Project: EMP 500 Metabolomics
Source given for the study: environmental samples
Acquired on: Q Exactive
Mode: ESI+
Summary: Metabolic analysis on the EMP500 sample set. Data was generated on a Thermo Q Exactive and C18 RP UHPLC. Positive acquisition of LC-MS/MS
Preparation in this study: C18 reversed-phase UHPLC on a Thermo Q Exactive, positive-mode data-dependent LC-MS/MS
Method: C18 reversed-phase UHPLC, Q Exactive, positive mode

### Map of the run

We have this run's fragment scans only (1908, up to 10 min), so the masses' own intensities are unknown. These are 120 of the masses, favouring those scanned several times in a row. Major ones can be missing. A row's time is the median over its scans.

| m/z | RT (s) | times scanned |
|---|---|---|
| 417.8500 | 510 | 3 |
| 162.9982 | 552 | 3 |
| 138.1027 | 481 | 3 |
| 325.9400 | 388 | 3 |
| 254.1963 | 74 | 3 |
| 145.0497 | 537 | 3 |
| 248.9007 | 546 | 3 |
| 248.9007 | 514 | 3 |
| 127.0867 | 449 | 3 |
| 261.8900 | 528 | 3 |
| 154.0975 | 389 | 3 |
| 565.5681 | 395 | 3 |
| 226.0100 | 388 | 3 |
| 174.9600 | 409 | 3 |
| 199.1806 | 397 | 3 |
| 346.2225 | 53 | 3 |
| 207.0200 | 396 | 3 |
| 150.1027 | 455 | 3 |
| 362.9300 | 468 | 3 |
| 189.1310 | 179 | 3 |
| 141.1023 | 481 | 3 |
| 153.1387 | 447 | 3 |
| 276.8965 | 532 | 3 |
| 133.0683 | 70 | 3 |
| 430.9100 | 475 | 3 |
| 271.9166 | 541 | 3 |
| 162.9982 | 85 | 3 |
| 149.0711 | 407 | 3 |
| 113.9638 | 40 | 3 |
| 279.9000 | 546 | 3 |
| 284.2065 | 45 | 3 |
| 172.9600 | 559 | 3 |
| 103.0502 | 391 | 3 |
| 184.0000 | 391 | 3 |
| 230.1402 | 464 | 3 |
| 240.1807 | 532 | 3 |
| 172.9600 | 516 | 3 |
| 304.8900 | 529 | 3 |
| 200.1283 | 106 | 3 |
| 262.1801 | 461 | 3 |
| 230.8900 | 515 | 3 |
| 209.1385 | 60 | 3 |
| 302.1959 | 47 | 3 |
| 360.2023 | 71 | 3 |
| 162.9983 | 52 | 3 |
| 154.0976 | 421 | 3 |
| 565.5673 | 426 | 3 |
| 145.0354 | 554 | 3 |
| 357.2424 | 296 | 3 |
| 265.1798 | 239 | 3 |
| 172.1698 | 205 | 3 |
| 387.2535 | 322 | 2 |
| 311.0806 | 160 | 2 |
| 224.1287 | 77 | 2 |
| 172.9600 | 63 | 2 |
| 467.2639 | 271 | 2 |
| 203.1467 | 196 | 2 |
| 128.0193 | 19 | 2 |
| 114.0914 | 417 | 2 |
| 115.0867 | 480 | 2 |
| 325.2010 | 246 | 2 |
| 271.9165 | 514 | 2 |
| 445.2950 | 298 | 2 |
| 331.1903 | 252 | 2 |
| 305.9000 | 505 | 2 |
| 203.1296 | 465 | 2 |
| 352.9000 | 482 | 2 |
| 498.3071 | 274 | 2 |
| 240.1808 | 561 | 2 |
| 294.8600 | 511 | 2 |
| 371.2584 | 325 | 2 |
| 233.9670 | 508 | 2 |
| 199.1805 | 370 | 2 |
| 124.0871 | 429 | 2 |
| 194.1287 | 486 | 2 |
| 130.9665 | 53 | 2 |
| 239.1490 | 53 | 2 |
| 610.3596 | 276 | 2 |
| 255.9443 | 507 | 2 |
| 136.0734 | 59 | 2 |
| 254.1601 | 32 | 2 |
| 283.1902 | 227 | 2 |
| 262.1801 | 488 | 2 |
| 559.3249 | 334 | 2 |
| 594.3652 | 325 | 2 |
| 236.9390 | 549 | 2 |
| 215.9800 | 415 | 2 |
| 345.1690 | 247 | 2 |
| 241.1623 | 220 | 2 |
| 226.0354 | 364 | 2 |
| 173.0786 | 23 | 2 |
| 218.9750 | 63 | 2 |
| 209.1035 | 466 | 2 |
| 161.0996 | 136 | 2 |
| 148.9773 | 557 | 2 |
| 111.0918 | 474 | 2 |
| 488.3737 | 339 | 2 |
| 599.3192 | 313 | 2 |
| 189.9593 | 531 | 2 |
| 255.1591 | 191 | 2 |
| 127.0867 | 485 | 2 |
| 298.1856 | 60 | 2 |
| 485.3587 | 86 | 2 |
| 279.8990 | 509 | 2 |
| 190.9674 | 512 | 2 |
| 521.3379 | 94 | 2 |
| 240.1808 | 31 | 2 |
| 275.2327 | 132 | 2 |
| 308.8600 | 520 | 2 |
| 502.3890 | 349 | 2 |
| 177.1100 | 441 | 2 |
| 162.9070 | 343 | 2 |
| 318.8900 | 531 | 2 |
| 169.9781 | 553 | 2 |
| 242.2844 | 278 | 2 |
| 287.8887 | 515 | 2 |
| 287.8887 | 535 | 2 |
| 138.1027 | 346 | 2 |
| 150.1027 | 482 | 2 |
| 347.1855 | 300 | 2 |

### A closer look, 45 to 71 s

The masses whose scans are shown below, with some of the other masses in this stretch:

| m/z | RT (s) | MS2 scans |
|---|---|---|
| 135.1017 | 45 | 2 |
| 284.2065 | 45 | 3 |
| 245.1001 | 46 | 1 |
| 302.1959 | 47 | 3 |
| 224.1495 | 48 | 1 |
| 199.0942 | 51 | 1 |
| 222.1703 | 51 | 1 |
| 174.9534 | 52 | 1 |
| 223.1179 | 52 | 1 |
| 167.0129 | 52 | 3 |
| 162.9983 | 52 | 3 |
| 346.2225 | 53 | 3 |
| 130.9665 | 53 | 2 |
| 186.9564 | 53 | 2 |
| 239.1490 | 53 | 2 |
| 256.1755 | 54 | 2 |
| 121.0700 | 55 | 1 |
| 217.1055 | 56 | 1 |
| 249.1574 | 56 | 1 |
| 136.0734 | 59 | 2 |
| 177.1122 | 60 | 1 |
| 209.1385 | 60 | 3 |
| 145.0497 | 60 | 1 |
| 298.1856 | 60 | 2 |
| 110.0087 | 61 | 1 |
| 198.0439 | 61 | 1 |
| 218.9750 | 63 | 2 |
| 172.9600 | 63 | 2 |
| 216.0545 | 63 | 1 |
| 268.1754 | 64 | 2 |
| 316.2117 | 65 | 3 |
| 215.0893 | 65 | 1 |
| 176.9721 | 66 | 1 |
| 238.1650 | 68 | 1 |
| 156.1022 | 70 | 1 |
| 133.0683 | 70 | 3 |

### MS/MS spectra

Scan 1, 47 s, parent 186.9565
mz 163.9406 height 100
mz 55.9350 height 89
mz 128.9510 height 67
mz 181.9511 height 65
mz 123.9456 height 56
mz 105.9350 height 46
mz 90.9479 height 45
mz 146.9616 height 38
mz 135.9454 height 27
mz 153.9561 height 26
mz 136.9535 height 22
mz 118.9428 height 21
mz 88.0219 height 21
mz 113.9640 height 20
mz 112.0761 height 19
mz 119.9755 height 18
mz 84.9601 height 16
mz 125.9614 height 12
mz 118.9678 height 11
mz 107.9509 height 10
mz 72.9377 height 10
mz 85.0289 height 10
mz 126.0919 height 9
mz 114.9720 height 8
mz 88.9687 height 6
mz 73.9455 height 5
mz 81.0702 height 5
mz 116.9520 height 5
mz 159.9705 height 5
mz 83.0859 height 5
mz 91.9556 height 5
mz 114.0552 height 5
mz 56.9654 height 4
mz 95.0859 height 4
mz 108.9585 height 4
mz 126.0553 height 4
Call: Likely inorganic or metal-containing ion.

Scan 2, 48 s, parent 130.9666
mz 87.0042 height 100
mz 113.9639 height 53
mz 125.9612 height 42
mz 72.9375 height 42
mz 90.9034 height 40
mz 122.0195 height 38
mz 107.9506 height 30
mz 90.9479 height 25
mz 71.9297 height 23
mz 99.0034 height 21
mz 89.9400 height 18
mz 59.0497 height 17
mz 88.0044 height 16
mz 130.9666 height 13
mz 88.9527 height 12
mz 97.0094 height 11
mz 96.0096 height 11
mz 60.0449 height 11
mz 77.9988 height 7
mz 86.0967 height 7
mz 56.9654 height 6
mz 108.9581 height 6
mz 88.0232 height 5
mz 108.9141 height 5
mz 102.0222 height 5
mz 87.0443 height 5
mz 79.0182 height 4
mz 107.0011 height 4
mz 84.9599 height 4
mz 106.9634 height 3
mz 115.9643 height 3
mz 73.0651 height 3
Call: Likely iron adduct ion: FeC2H5NO2+.

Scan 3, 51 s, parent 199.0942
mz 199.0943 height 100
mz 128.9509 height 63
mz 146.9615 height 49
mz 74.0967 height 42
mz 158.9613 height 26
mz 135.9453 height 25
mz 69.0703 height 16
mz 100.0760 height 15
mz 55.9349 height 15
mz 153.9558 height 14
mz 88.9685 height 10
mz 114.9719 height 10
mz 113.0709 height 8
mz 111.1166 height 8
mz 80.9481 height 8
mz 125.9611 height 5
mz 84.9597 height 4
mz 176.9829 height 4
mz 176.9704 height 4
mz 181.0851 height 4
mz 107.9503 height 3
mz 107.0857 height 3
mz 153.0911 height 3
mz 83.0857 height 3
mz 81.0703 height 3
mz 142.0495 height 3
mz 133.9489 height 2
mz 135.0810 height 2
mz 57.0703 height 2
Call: Ion formula probably C8H16NaO4+. This ion alone may not settle the call. Some main peaks are unassigned, so the spectrum may be mixed.

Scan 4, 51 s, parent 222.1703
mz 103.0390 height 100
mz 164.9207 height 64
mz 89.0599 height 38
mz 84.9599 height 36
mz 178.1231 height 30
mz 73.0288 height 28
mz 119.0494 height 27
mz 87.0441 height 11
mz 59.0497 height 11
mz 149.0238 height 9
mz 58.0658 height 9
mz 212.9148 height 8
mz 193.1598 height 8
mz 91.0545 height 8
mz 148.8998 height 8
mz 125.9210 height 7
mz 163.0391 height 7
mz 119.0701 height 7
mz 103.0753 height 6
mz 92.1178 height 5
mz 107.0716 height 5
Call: Ion formula probably C10H24NO4+. This scan alone may not settle the call.
Peak formulas, by exact mass: 58.0658: C3H8N+ | 59.0497: C3H7O+ | 73.0288: C3H5O2+ | 87.0441: C4H7O2+ | 89.0599: C4H9O2+ | 91.0545: C7H7+ | 103.0390: C4H7O3+ | 103.0753: C5H11O2+ | 119.0701: C5H11O3+

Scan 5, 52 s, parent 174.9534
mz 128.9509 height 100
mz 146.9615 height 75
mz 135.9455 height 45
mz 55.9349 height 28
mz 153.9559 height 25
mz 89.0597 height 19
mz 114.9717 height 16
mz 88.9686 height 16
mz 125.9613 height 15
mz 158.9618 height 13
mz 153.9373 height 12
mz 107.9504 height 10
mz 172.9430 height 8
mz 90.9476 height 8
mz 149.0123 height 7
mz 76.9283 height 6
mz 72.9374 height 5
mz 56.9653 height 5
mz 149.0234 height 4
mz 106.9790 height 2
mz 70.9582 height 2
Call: Likely inorganic or metal-containing ion.

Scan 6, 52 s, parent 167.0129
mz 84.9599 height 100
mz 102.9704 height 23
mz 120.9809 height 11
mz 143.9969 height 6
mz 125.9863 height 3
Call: Likely inorganic or metal-containing ion.

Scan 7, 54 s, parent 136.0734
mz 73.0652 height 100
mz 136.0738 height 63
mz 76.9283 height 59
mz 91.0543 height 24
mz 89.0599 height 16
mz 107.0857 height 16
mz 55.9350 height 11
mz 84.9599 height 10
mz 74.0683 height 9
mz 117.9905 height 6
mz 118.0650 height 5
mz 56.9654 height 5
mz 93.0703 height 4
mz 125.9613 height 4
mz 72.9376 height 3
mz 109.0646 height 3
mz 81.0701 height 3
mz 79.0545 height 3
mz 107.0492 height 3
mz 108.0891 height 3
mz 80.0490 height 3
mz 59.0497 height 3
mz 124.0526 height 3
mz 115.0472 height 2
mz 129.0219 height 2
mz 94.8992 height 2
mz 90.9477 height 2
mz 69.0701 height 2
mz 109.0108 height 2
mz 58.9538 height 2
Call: The ion is C6H11NNaO+. This ion alone may not settle the call.

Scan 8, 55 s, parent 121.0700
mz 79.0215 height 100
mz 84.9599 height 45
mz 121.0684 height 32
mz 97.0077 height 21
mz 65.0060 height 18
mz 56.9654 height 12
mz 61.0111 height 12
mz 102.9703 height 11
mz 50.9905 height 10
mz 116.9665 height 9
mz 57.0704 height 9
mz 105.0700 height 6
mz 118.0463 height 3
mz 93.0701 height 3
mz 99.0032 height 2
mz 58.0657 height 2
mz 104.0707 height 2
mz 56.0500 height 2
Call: Ion C5H13OS+, likely [M+H]+ of C5H12OS; structure open.
Peak formulas, by exact mass: 50.9905: H3OS+ (C5H10 lost) | 57.0704: C4H9+ (CH4OS lost) | 61.0111: C2H5S+ (C3H8O lost) | 65.0060: CH5OS+ (C4H8 lost) | 79.0215: C2H7OS+ (C3H6 lost) | 121.0684: C5H13OS+ precursor

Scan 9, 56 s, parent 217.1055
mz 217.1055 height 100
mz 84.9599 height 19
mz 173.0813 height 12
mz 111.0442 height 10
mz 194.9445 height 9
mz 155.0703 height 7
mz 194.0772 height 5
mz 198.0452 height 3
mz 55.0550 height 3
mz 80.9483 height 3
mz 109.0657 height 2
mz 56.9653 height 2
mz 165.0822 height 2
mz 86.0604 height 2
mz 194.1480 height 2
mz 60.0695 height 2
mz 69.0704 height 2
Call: Ion formula probably C9H14N4NaO+. This scan alone may not settle the call.

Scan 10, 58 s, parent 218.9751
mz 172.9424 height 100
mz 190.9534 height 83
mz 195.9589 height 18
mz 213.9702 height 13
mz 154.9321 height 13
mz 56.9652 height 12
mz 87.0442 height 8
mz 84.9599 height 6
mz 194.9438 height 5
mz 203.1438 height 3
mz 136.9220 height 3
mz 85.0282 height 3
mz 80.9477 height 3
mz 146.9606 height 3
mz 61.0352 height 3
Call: Likely inorganic or metal-containing ion.

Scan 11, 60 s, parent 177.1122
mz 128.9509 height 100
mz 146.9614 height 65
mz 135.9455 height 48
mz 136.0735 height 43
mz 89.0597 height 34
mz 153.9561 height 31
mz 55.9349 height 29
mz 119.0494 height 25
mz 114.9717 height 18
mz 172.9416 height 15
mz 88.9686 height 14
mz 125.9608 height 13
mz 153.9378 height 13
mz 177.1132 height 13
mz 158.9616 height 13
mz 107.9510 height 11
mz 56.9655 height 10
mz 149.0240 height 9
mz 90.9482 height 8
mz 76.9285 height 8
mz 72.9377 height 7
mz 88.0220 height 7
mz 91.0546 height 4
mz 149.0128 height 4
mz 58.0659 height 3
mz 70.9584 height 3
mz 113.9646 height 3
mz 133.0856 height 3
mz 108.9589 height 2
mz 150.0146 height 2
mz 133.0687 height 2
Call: Likely inorganic or metal-containing ion.

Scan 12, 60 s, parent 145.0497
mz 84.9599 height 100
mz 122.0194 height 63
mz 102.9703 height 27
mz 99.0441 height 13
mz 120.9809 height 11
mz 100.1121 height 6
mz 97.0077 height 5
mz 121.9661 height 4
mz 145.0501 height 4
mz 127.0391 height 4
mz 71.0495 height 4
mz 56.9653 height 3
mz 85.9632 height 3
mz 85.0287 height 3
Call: Ion formula probably C6H9O4+. Some main peaks are unassigned, so the spectrum may be mixed.

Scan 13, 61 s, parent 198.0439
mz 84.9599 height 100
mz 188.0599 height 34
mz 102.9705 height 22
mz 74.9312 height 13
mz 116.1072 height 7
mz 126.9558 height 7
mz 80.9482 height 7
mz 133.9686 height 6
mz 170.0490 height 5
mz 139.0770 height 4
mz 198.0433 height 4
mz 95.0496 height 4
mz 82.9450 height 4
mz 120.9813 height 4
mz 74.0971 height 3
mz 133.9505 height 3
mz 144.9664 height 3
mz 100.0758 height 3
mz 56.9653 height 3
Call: Likely calcium adduct ion: CaC7H12NO3+.

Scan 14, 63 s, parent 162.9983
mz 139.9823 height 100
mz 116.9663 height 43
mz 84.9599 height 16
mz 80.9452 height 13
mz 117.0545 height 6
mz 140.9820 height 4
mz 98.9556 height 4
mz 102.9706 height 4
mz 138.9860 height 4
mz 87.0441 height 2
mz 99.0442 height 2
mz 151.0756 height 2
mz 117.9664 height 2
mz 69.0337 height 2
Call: Likely inorganic or metal-containing ion. This scan alone may not settle the call.

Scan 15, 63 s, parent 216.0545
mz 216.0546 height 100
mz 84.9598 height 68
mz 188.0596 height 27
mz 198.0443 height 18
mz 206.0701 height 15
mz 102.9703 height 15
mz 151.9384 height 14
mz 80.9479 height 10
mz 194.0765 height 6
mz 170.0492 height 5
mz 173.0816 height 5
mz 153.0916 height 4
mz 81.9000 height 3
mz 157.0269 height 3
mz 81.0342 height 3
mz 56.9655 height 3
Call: Likely calcium adduct ion: CaC7H14NO4+.

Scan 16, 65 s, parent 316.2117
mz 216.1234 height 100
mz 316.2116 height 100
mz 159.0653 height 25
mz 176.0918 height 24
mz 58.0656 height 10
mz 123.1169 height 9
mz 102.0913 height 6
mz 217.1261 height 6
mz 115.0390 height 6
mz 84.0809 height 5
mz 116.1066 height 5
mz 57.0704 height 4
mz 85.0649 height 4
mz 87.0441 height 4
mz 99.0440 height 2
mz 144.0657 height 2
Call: Tentatively COC(=O)CCC(=O)OCCN1C(C)(C)CC(O)CC1(C)C (C16H29NO5, [M+H]+).
Possible structures for C16H29NO5 [M+H]+ (probability): COC(=O)CCC(=O)OCCN1C(C)(C)CC(O)CC1(C)C: 0.65 | C=C(CC(=O)OC)OOCCN1C(C)(C)CC(O)CC1(C)C: 0.06 | COC(=O)CCC(=O)OCCN1C(C)(C)CCC(O)C1(C)C: 0.03 | not listed: 0.26
Peak formulas, by exact mass: 57.0704: C4H9+ | 58.0656: C3H8N+ | 84.0809: C5H10N+ | 85.0649: C5H9O+ | 102.0913: C5H12NO+ | 115.0390: C5H7O3+ | 116.1066: C6H14NO+ | 123.1169: C9H15+ | 159.0653: C7H11O4+ | 176.0918: C7H14NO4+ | 216.1234: C10H18NO4+ | 316.2116: C16H30NO5+ precursor

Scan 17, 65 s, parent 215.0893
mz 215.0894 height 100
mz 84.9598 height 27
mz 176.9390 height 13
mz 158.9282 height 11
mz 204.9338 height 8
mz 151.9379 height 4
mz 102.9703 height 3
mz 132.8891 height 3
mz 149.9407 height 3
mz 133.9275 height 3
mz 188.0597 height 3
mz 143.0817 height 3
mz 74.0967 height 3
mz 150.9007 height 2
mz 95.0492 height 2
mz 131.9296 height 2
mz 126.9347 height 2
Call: Likely inorganic or metal-containing ion.

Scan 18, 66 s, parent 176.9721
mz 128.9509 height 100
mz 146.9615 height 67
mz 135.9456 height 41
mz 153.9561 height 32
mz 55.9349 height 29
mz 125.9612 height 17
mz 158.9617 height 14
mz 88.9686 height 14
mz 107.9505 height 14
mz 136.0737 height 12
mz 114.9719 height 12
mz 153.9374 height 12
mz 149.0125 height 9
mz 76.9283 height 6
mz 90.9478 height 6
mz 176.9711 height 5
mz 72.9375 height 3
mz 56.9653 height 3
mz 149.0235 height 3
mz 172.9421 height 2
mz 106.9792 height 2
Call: Likely inorganic or metal-containing ion.

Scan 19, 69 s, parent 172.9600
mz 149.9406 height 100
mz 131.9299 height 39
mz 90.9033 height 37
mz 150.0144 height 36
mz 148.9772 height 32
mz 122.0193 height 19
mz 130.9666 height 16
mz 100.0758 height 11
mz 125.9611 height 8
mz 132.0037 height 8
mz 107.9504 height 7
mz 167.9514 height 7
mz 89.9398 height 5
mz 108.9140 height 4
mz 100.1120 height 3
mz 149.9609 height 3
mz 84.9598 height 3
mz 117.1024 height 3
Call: Likely inorganic or metal-containing ion.

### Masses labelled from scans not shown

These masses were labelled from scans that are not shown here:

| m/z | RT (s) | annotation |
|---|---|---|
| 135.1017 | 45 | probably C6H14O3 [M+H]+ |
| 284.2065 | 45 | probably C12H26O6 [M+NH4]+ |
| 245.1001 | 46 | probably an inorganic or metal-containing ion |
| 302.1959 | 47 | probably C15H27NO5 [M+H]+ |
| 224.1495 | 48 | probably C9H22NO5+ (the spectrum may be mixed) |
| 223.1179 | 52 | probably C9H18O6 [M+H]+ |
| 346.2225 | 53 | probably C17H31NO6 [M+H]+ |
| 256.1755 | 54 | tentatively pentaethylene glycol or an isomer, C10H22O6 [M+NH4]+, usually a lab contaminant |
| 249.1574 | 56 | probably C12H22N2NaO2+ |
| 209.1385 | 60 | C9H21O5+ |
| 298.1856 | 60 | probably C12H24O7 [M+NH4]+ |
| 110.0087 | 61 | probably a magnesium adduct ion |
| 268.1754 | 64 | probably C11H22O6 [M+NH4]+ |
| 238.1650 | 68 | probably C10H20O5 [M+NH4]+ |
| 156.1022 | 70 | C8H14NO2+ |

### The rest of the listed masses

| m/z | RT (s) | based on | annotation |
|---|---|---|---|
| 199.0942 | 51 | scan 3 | tentatively C8H16NaO4+ (the spectrum may be mixed) |
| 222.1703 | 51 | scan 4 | tentatively C10H24NO4+ |
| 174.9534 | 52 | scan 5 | probably an inorganic or metal-containing ion |
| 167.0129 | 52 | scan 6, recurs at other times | probably an inorganic or metal-containing ion (perhaps background, or a peak's tail) |
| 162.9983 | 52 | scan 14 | probably an inorganic or metal-containing ion |
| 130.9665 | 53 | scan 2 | probably an iron adduct ion |
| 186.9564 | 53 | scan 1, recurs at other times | probably an inorganic or metal-containing ion (perhaps background, or a peak's tail) |
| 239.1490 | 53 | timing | probably [M+H]+ of the molecule that gives 256.1755 (tentatively pentaethylene glycol or an isomer), usually a lab contaminant |
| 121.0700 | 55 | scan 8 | probably C5H12OS [M+H]+ |
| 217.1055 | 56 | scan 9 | tentatively C9H14N4NaO+ |
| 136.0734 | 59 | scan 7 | probably C6H11NNaO+ |
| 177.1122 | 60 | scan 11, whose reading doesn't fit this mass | unlabelled |
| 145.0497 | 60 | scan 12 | tentatively C6H9O4+ (the spectrum may be mixed) |
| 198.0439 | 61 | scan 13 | probably a calcium adduct ion |
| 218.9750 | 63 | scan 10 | probably an inorganic or metal-containing ion |
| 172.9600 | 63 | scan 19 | probably an inorganic or metal-containing ion |
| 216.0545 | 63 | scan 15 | probably a calcium adduct ion |
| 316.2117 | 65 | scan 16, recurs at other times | tentatively COC(=O)CCC(=O)OCCN1C(C)(C)CC(O)CC1(C)C, C16H29NO5 [M+H]+, usually a lab contaminant (perhaps background, or a peak's tail) |
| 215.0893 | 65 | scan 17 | probably an inorganic or metal-containing ion |
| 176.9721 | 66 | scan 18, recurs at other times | probably an inorganic or metal-containing ion (perhaps background, or a peak's tail) |
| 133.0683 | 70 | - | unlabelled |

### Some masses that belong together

- At 54 s, 2 masses probably come from one molecule, tentatively pentaethylene glycol or an isomer (C10H22O6), usually a lab contaminant: 256.1755 [M+NH4]+ and 239.1490 [M+H]+.